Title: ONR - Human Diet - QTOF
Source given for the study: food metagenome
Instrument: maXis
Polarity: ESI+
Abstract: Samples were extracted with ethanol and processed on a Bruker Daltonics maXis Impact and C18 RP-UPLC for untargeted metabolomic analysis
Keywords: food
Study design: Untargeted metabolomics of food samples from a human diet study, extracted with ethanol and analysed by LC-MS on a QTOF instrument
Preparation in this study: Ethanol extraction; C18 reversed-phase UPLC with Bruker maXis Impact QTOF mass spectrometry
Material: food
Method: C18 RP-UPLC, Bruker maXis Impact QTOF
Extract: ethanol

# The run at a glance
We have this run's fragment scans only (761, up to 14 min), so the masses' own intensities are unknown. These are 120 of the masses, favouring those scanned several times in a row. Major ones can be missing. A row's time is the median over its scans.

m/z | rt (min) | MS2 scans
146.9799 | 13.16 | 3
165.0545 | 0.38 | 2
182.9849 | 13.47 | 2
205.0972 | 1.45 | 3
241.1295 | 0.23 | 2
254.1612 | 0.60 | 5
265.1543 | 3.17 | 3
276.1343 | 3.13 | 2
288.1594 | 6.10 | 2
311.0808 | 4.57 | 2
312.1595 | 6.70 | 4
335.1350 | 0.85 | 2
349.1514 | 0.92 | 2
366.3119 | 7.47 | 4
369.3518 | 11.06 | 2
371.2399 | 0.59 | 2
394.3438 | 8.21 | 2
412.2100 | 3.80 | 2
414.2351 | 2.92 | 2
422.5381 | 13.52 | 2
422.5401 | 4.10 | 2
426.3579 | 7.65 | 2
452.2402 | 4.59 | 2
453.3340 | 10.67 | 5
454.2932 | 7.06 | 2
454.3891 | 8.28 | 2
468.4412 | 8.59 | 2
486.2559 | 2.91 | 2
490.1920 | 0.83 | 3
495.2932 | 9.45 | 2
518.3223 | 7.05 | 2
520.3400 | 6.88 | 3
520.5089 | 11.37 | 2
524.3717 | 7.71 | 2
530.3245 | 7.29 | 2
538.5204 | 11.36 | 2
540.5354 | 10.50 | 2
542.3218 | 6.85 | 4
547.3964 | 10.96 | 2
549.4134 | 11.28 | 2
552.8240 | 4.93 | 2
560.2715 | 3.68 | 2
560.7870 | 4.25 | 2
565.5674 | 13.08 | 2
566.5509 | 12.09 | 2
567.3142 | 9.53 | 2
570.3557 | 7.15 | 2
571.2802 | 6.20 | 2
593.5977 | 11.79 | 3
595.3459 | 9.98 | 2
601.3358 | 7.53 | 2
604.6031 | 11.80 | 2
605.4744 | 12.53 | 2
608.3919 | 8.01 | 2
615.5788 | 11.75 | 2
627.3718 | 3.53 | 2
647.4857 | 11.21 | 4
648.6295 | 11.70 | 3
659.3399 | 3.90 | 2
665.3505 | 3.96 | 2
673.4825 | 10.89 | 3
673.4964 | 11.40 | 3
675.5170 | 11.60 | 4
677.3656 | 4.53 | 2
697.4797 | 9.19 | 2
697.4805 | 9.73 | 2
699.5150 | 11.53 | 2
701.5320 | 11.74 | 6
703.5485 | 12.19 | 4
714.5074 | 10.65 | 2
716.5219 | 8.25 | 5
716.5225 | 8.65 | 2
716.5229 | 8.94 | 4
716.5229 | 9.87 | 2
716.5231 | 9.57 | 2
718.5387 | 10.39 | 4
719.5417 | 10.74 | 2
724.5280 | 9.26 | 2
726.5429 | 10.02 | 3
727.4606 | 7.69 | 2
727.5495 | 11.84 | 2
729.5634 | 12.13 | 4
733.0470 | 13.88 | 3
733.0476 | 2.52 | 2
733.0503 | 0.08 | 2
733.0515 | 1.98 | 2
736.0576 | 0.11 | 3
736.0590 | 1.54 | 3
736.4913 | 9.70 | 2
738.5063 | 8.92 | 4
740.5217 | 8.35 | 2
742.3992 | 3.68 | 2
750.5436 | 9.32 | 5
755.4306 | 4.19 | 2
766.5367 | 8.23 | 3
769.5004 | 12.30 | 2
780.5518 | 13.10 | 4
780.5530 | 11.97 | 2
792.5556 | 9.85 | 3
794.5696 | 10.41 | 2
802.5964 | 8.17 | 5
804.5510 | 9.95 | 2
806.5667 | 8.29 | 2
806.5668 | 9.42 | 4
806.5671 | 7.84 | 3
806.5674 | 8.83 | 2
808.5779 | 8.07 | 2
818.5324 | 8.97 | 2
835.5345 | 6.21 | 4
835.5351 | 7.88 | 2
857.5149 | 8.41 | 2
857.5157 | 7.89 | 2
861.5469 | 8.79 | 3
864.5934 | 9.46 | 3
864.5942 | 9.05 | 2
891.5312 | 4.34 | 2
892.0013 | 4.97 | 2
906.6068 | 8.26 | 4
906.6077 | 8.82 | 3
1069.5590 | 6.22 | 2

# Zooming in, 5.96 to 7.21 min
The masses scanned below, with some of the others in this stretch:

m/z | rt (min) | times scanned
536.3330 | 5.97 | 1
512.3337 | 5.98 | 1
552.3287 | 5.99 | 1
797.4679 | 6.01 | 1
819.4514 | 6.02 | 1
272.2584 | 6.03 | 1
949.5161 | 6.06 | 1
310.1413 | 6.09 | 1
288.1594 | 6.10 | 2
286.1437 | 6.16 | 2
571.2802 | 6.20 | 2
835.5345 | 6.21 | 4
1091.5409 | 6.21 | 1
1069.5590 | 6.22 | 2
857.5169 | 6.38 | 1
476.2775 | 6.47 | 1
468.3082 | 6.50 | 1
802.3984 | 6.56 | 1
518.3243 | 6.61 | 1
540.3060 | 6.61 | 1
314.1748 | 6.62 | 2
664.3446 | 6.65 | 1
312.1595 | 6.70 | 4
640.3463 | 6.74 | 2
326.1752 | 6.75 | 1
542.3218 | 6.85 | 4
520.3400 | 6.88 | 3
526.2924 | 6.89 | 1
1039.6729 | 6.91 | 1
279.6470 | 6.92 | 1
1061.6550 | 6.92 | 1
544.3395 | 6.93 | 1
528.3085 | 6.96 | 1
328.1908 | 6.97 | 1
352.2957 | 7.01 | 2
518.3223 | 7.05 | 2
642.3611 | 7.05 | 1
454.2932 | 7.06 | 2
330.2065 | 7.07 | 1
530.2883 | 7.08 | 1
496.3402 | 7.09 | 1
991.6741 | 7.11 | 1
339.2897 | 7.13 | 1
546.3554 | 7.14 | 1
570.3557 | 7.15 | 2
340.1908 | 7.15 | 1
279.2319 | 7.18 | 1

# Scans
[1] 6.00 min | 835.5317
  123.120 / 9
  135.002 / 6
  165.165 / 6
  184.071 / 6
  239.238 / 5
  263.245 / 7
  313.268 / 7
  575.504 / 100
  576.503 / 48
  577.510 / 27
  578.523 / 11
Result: Tentatively the lipid PI 34:2 (C43H79O13P, [M+H]+).
Peak formulas, by exact mass:
- 575.504 C37H67O4+
- 239.238 C16H31O+

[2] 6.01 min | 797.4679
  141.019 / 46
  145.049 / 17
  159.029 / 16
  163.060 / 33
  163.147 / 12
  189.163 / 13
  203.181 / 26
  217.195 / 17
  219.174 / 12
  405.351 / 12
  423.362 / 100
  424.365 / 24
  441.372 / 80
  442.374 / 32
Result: [M+H]+ of C42H68O14; a weak lead is Soyasaponin III, CC1(C)CC(O)C2(C)CCC3(C)C(=CCC4C5(C)CCC(OC6OC(C(=O)O)C(O)C(O)C6OC6OC(CO)C(O)C(O)C6O)C(C)(CO)C5CCC43C)C2C1 or something close to it. Class: Prenol lipids.
Peak formulas, by exact mass:
- 441.372 C30H49O2+
- 423.362 C30H47O+
- 405.351 C30H45+
- 219.174 C15H23O+
- 217.195 C16H25+
- 189.163 C14H21+
- 163.147 C12H19+
- 163.060 C6H11O5+
- 159.029 C6H7O5+
- 145.049 C6H9O4+
- 141.019 C6H5O4+

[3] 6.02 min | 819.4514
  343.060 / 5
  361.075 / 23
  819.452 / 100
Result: Comes out with scan 2, and the two masses fit one molecule, C42H68O14, as [M+H]+ there and [M+Na]+ here. That would make the ion C42H68NaO14+.
Peak formulas, by exact mass:
- 819.452 C42H68NaO14+ (precursor)
- 361.075 C12H18NaO11+
- 343.060 C21H11O5+
Possible structures for C42H68O14 [M+Na]+ (probability):
- Soyasaponin III, CC1(C)CC(O)C2(C)CCC3(C)C(=CCC4C5(C)CCC(OC6OC(C(=O)O)C(O)C(O)C6OC6OC(CO)C(O)C(O)C6O)C(C)(CO)C5CCC43C)C2C1, p=39%
- CC1(C)CC2C3=CCC4C5(C)CCC(OC6OC(C(=O)O)C(O)C(O)C6OC6OC(CO)C(O)C(O)C6O)C(C)(CO)C5CCC4(C)C3(C)CCC2(C)CC1O, p=11%
- CC1(C)CCC2(CO)C(O)CC3(C)C(=CCC4C5(C)CCC(OC6OC(C(=O)O)C(O)C(O)C6OC6OC(CO)C(O)C(O)C6O)C(C)(C)C5CCC43C)C2C1, p=4%
- other, p=46%

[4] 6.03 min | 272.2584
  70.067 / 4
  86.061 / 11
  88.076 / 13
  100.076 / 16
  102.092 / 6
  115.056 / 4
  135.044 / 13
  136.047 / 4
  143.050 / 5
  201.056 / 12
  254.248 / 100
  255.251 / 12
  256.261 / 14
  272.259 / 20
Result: Ion C16H34NO2+, likely [M+H]+ of C16H33NO2; structure open.
Peak formulas, by exact mass:
- 272.259 C16H34NO2+ (precursor)
- 254.248 C16H32NO+ (loss of H2O)
- 102.092 C5H12NO+ (loss of C11H22O)
- 100.076 C5H10NO+ (loss of C11H24O)
- 88.076 C4H10NO+ (loss of C12H24O)
- 86.061 C4H8NO+ (loss of C12H26O)
Possible structures for C16H33NO2 [M+H]+ (probability):
- CCCCCCCCCCCCN1CCOC(O)C1 (in silico), p=11%
- other, p=89%

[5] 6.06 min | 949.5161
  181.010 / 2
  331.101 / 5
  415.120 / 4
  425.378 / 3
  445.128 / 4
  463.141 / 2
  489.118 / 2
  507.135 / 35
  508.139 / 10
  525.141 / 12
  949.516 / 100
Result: [M+Na]+ of C48H78O17; a weak lead is CC1OC(OC2C(OC3C(OC4CCC5(C)C(CCC6(C)C5CC=C5C7CC(C)(C)CC(O)C7(C)CCC56C)C4(C)C)OC(C(=O)O)C(O)C3O)OC(CO)C(O)C2O)C(O)C(O)C1O or something close to it. Class: Organooxygen compounds.
Peak formulas, by exact mass:
- 949.516 C48H78NaO17+ (precursor)
- 525.141 C18H30NaO16+
- 489.118 C27H21O9+
- 463.141 C17H28NaO13+
- 445.128 C26H21O7+
- 425.378 C30H49O+
- 415.120 C16H24NaO11+
- 331.101 C14H19O9+
- 181.010 C6H6NaO5+

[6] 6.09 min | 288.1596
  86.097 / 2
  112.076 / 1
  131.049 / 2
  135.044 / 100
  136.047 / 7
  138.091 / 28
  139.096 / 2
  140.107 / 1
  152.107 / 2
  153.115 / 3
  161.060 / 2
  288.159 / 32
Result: Neutral formula C17H21NO3 ([M+H]+); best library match Piperanine, SMILES C1CCN(C(=O)C=CCCc2ccc3c(c2)OCO3)CC1. (Organoheterocyclic compounds / Benzodioxoles).
Peak formulas, by exact mass:
- 288.159 C17H22NO3+ (precursor)
- 161.060 C10H9O2+ (loss of C7H13NO)
- 152.107 C9H14NO+ (piece *CC=CC(=O)N1CCCCC1)
- 140.107 C8H14NO+ (piece *C=CC(=O)N1CCCCC1)
- 138.091 C8H12NO+ (piece *C=CC(=O)N1CCCCC1)
- 135.044 C8H7O2+ methylenedioxybenzyl or methoxybenzoyl
- 131.049 C9H7O+ (loss of C8H15NO2)

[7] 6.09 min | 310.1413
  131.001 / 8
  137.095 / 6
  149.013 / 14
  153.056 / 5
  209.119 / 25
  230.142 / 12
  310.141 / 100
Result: Comes out with scan 6, and the two masses fit one molecule, C17H21NO3, as [M+H]+ there and [M+Na]+ here. That would make the ion C17H21NNaO3+.

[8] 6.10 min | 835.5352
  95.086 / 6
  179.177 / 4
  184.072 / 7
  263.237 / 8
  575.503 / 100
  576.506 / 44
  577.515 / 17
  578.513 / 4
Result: Tentatively the lipid PI 34:2 (C43H79O13P, [M+H]+).
Peak formulas, by exact mass:
- 575.503 C37H67O4+
- 263.237 C18H31O+
- 95.086 C7H11+

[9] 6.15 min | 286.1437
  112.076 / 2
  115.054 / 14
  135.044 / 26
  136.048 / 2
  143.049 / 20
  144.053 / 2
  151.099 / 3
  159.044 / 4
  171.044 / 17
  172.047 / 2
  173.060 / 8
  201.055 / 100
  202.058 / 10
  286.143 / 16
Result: C17H19NO3, seen as [M+H]+. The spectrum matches Piperine, O=C(C=CC=Cc1ccc2c(c1)OCO2)N1CCCCC1 (MSI level 2). (Alkaloids and derivatives).
Peak formulas, by exact mass:
- 286.143 C17H20NO3+ (precursor)
- 201.055 C12H9O3+ (piece *C(=O)C=CC=Cc1ccc2c(c1)OCO2)
- 173.060 C11H9O2+ (piece *C=CC=Cc1ccc2c(c1)OCO2)
- 171.044 C11H7O2+ (loss of C6H13NO)
- 159.044 C10H7O2+ (loss of C7H13NO)
- 143.049 C10H7O+ (loss of C7H13NO2)
- 135.044 C8H7O2+ (loss of C9H13NO)
- 115.054 C9H7+ (loss of C8H13NO3)

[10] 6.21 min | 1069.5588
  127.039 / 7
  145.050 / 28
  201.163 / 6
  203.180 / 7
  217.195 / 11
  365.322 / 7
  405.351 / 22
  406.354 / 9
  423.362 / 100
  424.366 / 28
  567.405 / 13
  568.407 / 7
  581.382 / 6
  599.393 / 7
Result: [M+H]+ of C54H84O21; probably Soyasaponin bg, CC1=C(O)C(=O)CC(OC2CC(C)(C)CC3C4=CCC5C6(C)CCC(OC7OC(C(=O)O)C(O)C(O)C7OC7OC(CO)C(O)C(O)C7OC7OC(C)C(O)C(O)C7O)C(C)(CO)C6CCC5(C)C4(C)CCC23C)O1 or a near isomer.
Peak formulas, by exact mass:
- 599.393 C36H55O7+
- 423.362 C30H47O+
- 405.351 C30H45+
- 217.195 C16H25+
- 203.180 C15H23+
- 201.163 C15H21+
- 145.050 C6H9O4+
- 127.039 C6H7O3+

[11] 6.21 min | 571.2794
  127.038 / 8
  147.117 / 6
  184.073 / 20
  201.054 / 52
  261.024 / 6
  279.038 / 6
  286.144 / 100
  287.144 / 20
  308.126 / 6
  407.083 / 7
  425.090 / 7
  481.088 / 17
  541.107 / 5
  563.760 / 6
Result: Elutes with scan 9, and together they fit one molecule, C17H19NO3, as [M+H]+ there and [2M+H]+ here. So this ion is probably C34H39N2O6+.
Peak formulas, by exact mass:
- 286.144 C17H20NO3+
- 201.054 C12H9O3+
- 147.117 C11H15+
- 127.038 C6H7O3+

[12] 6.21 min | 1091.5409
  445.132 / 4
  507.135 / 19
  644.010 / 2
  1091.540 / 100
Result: Appears at about the same time as scan 10, and the two masses fit one molecule, C54H84O21, as [M+H]+ there and [M+Na]+ here. [M+Na]+ of C54H84O21; probably Soyasaponin bg, CC1=C(O)C(=O)CC(OC2CC(C)(C)CC3C4=CCC5C6(C)CCC(OC7OC(C(=O)O)C(O)C(O)C7OC7OC(CO)C(O)C(O)C7OC7OC(C)C(O)C(O)C7O)C(C)(CO)C6CCC5(C)C4(C)CCC23C)O1 or a near isomer.

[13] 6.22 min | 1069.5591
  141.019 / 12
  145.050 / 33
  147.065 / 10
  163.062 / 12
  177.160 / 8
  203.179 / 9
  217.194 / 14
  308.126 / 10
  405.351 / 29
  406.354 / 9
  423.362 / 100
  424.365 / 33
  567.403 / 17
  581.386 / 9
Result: [M+H]+ of C54H84O21; probably Soyasaponin bg, CC1=C(O)C(=O)CC(OC2CC(C)(C)CC3C4=CCC5C6(C)CCC(OC7OC(C(=O)O)C(O)C(O)C7OC7OC(CO)C(O)C(O)C7OC7OC(C)C(O)C(O)C7O)C(C)(CO)C6CCC5(C)C4(C)CCC23C)O1 or a near isomer.
Peak formulas, by exact mass:
- 423.362 C30H47O+
- 405.351 C30H45+
- 308.126 C16H20O6+•
- 217.194 C16H25+
- 203.179 C15H23+
- 147.065 C6H11O4+
- 145.050 C6H9O4+
- 141.019 C6H5O4+

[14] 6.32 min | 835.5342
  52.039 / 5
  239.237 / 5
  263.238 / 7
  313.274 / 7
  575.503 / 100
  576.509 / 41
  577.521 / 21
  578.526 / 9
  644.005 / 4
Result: Tentatively the lipid PI 34:2 (C43H79O13P, [M+H]+).
Peak formulas, by exact mass:
- 575.503 C37H67O4+
- 313.274 C19H37O3+
- 239.237 C16H31O+

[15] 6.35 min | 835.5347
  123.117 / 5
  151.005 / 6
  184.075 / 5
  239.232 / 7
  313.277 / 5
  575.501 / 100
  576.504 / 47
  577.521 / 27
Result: Tentatively the lipid PI 34:2 (C43H79O13P, [M+H]+).
Peak formulas, by exact mass:
- 577.521 C37H69O4+
- 575.501 C37H67O4+
- 123.117 C9H15+

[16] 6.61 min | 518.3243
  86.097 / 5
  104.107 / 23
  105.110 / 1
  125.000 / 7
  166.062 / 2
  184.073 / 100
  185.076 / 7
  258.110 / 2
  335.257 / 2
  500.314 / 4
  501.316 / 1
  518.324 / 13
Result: [M+H]+ of LPC 18:3, C26H48NO7P (rule-based lipid annotation).
Peak formulas, by exact mass:
- 518.324 C26H49NO7P+ (precursor)
- 184.073 C5H15NO4P+
- 125.000 C2H6O4P+
- 104.107 C5H14NO+
- 86.097 C5H12N+

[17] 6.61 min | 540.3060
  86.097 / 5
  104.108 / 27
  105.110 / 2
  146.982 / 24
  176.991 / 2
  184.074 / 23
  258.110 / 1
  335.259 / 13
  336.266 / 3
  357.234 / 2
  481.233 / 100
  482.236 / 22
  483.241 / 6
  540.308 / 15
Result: Appears at about the same time as scan 16, and together they fit one molecule, C26H48NO7P, as [M+H]+ there and [M+Na]+ here. The ion is then C26H48NNaO7P+.
Peak formulas, by exact mass:
- 540.308 C26H48NNaO7P+ (precursor)
- 481.233 C23H39NaO7P+ (loss of C3H9N)
- 335.259 C21H35O3+
- 146.982 C2H5NaO4P+
- 104.108 C5H14NO+
- 86.097 C5H12N+

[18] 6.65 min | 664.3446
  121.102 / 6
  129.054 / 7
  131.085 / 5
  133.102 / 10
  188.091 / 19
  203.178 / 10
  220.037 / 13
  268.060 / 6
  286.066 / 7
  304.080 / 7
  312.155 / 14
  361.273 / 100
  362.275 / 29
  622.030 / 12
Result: Ion C31H55NO12P+, likely [M+H]+ of C31H54NO12P; structure open.
Peak formulas, by exact mass:
- 361.273 C23H37O3+
- 304.080 C8H19NO9P+
- 268.060 C15H10NO4+
- 220.037 C7H11NO5P+
- 188.091 C8H14NO4+
- 131.085 C10H11+
- 129.054 C6H9O3+
Possible structures for C31H54NO12P [M+H]+ (probability):
- CCCCCC=CCC=CCC=CCC=CCCCC(=O)OC(CO)COP(=O)(O)OCCNCC1(O)OCC(O)C(O)C1O (in silico), p=15%
- CCCCCC=CCC=CCC=CCC=CCCCC(=O)OCC(O)COP(=O)(O)OCCNCC1(O)OCC(O)C(O)C1O (in silico), p=6%
- other, p=79%

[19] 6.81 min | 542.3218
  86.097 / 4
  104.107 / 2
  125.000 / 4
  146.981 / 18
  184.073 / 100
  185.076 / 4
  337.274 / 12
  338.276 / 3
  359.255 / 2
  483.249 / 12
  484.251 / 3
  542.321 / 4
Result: Best ion formula, uncertain: C26H50NNaO7P+. Class: Glycerophospholipids.
Peak formulas, by exact mass:
- 542.321 C26H50NNaO7P+ (precursor)
- 483.249 C23H41NaO7P+ (loss of C3H9N)
- 337.274 C21H37O3+
- 146.981 C2H5NaO4P+
- 86.097 C5H12N+

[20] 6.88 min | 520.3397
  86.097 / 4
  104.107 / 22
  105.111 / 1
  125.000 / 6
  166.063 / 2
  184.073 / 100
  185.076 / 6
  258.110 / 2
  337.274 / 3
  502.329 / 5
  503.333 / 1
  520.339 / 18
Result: [M+H]+ of LPC 18:2, C26H50NO7P (rule-based lipid annotation). The chain is known only by its carbons and double bonds.
Peak formulas, by exact mass:
- 520.339 C26H51NO7P+ (precursor)
- 502.329 C26H49NO6P+ (loss of H2O)
- 184.073 C5H15NO4P+
- 125.000 C2H6O4P+
- 104.107 C5H14NO+
- 86.097 C5H12N+

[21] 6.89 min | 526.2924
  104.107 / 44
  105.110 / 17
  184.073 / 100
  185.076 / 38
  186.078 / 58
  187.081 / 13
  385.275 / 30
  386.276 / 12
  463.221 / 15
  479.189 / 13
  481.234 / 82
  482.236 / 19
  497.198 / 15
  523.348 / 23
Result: Composition C27H45NO7P+; not identified further. Class: Glycerophospholipids. A better scan would help confirm this.
Peak formulas, by exact mass:
- 481.234 C25H38O7P+ (loss of C2H7N)
- 385.275 C25H37O3+ (loss of C2H8NO4P)
- 184.073 C5H15NO4P+
- 104.107 C5H14NO+

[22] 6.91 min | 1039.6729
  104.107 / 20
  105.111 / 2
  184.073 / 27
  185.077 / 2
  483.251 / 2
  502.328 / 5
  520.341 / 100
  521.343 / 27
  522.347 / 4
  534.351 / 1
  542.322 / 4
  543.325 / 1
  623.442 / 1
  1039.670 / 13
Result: Appears at about the same time as scan 20, and together they fit one molecule, C26H50NO7P, as [M+H]+ there and [2M+H]+ here. That would make the ion C52H101N2O14P2+.

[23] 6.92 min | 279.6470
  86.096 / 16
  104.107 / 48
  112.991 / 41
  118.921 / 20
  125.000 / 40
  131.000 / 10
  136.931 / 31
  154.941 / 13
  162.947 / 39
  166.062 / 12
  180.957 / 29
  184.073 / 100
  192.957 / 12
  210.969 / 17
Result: Unassigned.

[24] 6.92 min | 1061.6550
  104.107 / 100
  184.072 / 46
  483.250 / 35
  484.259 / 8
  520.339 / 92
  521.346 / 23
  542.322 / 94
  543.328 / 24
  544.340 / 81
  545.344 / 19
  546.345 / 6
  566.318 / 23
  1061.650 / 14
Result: Comes out with scan 20, and together they fit one molecule, C26H50NO7P, as [M+H]+ there and [2M+Na]+ here. The ion is then C52H100N2NaO14P2+.

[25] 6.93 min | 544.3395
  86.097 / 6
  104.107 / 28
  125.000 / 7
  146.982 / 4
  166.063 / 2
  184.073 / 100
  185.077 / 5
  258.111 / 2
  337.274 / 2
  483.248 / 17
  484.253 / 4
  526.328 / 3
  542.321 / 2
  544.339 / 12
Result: Likely the lipid LPC 20:4 (C28H50NO7P, [M+H]+).
Peak formulas, by exact mass:
- 544.339 C28H51NO7P+ (precursor)
- 184.073 C5H15NO4P+
- 125.000 C2H6O4P+
- 104.107 C5H14NO+
- 86.097 C5H12N+

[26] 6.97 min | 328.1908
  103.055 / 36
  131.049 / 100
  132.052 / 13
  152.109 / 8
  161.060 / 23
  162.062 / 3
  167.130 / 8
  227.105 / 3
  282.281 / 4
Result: Composition C20H26NO3+; not identified further. Class: Benzodioxoles.
Peak formulas, by exact mass:
- 161.060 C10H9O2+ (loss of C10H17NO)
- 131.049 C9H7O+ (loss of C11H19NO2)
- 103.055 C8H7+

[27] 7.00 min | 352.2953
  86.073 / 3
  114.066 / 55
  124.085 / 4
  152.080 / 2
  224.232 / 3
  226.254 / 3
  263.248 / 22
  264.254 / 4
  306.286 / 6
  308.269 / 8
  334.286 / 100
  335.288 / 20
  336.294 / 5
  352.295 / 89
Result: Ion C20H38N3O2+, likely [M+H]+ of C20H37N3O2; structure open.
Peak formulas, by exact mass:
- 352.295 C20H38N3O2+ (precursor)
- 334.286 C20H36N3O+ (loss of H2O)
- 308.269 C18H34N3O+ (loss of C2H4O)
- 263.248 C17H31N2+ (loss of C3H7NO2)
- 114.066 C4H8N3O+

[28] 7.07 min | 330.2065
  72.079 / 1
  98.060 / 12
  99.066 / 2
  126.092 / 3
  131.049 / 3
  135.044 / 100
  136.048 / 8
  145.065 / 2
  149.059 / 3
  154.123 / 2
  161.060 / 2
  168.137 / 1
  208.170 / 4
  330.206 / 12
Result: Tentatively Piperamide-C9:1, O=C(CCCCCCC=Cc1ccc2c(c1)OCO2)N1CCCC1 (C20H27NO3, [M+H]+). Class: Benzodioxoles.
Peak formulas, by exact mass:
- 330.206 C20H28NO3+ (precursor)
- 208.170 C13H22NO+ (loss of C7H6O2)
- 135.044 C8H7O2+ (loss of C12H21NO)
- 98.060 C5H8NO+
Possible structures for C20H27NO3 [M+H]+ (probability):
- Piperamide-C9:1, O=C(CCCCCCC=Cc1ccc2c(c1)OCO2)N1CCCC1, p=63%
- other, p=37%

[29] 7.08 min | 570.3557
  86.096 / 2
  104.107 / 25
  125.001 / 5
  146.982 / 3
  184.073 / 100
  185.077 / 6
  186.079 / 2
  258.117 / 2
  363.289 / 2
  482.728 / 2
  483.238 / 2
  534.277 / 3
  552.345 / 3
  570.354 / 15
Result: Likely the lipid LPC 22:5 (C30H52NO7P, [M+H]+).
Peak formulas, by exact mass:
- 570.354 C30H53NO7P+ (precursor)
- 184.073 C5H15NO4P+
- 104.107 C5H14NO+

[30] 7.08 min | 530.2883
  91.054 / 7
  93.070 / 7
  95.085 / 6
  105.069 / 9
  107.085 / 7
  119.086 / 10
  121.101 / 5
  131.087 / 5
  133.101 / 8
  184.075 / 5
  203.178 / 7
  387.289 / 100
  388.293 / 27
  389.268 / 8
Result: Best ion formula, uncertain: C26H45NO8P+. Class: Glycerophospholipids.
Peak formulas, by exact mass:
- 389.268 C24H37O4+ (loss of C2H8NO4P)
- 387.289 C25H39O3+ (loss of CH6NO5P)
- 184.075 C12H10NO+
- 133.101 C10H13+
- 121.101 C9H13+
- 119.086 C9H11+
- 107.085 C8H11+
- 105.069 C8H9+
- 95.085 C7H11+
- 93.070 C7H9+
- 91.054 C7H7+

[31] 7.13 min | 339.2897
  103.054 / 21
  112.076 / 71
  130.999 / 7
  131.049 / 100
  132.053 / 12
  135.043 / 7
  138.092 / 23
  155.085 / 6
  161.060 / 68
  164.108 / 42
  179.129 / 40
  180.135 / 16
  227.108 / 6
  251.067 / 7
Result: Best ion formula, uncertain: C21H39O3+. Another ion of the same compound would help confirm this. Much of the strong signal is not assigned to this ion.

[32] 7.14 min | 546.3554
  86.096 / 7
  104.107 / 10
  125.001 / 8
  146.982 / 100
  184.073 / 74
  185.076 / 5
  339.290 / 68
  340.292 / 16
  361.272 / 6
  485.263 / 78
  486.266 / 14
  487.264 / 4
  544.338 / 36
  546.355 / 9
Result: Composition C28H53NO7P+; not identified further.

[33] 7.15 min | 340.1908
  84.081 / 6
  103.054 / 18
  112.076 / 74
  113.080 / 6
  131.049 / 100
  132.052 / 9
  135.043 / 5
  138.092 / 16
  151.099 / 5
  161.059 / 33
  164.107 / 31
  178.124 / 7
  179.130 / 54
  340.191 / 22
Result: Composition C21H26NO3+; not identified further. Class: Benzodioxoles.
Peak formulas, by exact mass:
- 340.191 C21H26NO3+ (precursor)
- 179.130 C11H17NO+•
- 164.107 C10H14NO+ (loss of C11H12O2)
- 161.059 C10H9O2+ (loss of C11H17NO)
- 138.092 C8H12NO+
- 135.043 C8H7O2+
- 131.049 C9H7O+
- 112.076 C6H10NO+
- 103.054 C8H7+
- 84.081 C5H10N+

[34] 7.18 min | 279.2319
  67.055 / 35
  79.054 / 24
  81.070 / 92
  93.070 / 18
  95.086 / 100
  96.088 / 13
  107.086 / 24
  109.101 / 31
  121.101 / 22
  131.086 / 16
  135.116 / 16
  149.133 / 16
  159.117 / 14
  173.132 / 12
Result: Likely the lipid FA 18:3 (C18H30O2, [M+H]+).
Peak formulas, by exact mass:
- 149.133 C11H17+ (loss of C7H14O2)
- 135.116 C10H15+ (loss of C8H16O2)
- 131.086 C10H11+
- 121.101 C9H13+ (loss of C9H18O2)
- 109.101 C8H13+ (loss of C10H18O2)
- 107.086 C8H11+ (loss of C10H20O2)
- 95.086 C7H11+ (loss of C11H20O2)
- 93.070 C7H9+ (loss of C11H22O2)
- 81.070 C6H9+ (loss of C12H22O2)
- 79.054 C6H7+
- 67.055 C5H7+

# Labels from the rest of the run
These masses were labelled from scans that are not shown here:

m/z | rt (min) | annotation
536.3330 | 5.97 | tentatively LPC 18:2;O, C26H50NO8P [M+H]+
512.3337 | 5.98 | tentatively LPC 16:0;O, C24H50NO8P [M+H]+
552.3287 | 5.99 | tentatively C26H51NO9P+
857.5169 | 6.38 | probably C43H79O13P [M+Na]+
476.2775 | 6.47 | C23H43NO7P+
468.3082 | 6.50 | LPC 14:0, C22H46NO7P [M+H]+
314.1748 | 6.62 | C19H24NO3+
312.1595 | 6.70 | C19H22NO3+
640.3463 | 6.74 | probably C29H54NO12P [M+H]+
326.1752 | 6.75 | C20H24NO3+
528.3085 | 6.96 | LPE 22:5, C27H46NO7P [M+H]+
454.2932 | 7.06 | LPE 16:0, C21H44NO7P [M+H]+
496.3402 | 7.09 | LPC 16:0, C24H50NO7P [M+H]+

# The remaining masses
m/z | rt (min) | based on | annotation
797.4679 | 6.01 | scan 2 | tentatively Soyasaponin III or an isomer, C42H68O14 [M+H]+
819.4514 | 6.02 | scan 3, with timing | probably [M+Na]+ of the molecule that gives 797.4679 (tentatively Soyasaponin III or an isomer)
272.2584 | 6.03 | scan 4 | probably C16H33NO2 [M+H]+
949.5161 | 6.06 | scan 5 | tentatively CC1OC(OC2C(OC3C(OC4CCC5(C)C(CCC6(C)C5CC=C5C7CC(C)(C)CC(O)C7(C)CCC56C)C4(C)C)OC(C(=O)O)C(O)C3O)OC(CO)C(O)C2O)C(O)C(O)C1O or an isomer, C48H78O17 [M+Na]+
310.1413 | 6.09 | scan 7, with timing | probably [M+Na]+ of the molecule that gives 288.1594 (putatively Piperanine)
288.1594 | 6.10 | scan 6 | putatively Piperanine, C17H21NO3 [M+H]+
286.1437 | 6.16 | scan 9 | putatively Piperine, C17H19NO3 [M+H]+
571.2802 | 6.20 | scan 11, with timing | probably [2M+H]+ of the molecule that gives 286.1437 (putatively Piperine)
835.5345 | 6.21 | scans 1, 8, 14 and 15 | tentatively PI 34:2, C43H79O13P [M+H]+
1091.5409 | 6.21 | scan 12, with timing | probably [M+Na]+ of the molecule that gives 1069.5590 (likely Soyasaponin bg or an isomer)
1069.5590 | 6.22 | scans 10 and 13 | likely Soyasaponin bg or an isomer, C54H84O21 [M+H]+
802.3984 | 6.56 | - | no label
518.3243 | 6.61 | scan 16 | LPC 18:3, C26H48NO7P [M+H]+
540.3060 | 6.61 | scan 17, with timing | probably [M+Na]+ of the molecule that gives 518.3243 (LPC 18:3)
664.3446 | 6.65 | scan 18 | probably C31H54NO12P [M+H]+
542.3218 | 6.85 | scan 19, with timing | probably [M+Na]+ of the molecule that gives 520.3400 (LPC 18:2)
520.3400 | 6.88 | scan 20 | LPC 18:2, C26H50NO7P [M+H]+
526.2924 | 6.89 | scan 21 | probably C27H45NO7P+
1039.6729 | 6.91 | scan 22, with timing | probably [2M+H]+ of the molecule that gives 520.3400 (LPC 18:2)
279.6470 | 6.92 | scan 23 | no label
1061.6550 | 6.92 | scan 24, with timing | probably [2M+Na]+ of the molecule that gives 520.3400 (LPC 18:2)
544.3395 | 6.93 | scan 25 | likely LPC 20:4, C28H50NO7P [M+H]+
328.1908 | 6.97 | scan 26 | C20H26NO3+
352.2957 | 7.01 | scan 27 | probably C20H37N3O2 [M+H]+
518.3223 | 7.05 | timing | probably [M+Na]+ of the molecule that gives 496.3402 (LPC 16:0)
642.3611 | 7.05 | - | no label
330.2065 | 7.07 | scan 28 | tentatively Piperamide-C9:1, C20H27NO3 [M+H]+
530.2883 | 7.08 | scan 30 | tentatively C26H45NO8P+
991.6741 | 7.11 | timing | probably [2M+H]+ of the molecule that gives 496.3402 (LPC 16:0)
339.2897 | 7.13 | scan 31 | tentatively C21H39O3+ (the spectrum may be mixed)
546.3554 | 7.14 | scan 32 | probably C28H53NO7P+
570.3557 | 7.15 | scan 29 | likely LPC 22:5, C30H52NO7P [M+H]+
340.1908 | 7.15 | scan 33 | C21H26NO3+
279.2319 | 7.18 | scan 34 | likely FA 18:3, C18H30O2 [M+H]+

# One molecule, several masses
- At 6.01 min, 2 masses probably come from one molecule, tentatively Soyasaponin III or an isomer (C42H68O14): 797.4679 [M+H]+ and 819.4514 [M+Na]+.
- At 6.10 min, 2 masses probably come from one molecule, putatively Piperanine (C17H21NO3): 288.1594 [M+H]+ and 310.1413 [M+Na]+.
- At 6.16 min, 2 masses probably come from one molecule, putatively Piperine (C17H19NO3): 286.1437 [M+H]+ and 571.2802 [2M+H]+.
- At 6.22 min, 2 masses probably come from one molecule, likely Soyasaponin bg or an isomer (C54H84O21): 1069.5590 [M+H]+ and 1091.5409 [M+Na]+.
- At 6.61 min, 2 masses probably come from one molecule, LPC 18:3 (C26H48NO7P): 518.3243 [M+H]+ and 540.3060 [M+Na]+.
- At 6.88 min, 4 masses probably come from one molecule, LPC 18:2 (C26H50NO7P): 520.3400 [M+H]+, 542.3218 [M+Na]+, 1039.6729 [2M+H]+ and 1061.6550 [2M+Na]+.
- At 7.09 min, 3 masses probably come from one molecule, LPC 16:0 (C24H50NO7P): 496.3402 [M+H]+, 518.3223 [M+Na]+ and 991.6741 [2M+H]+.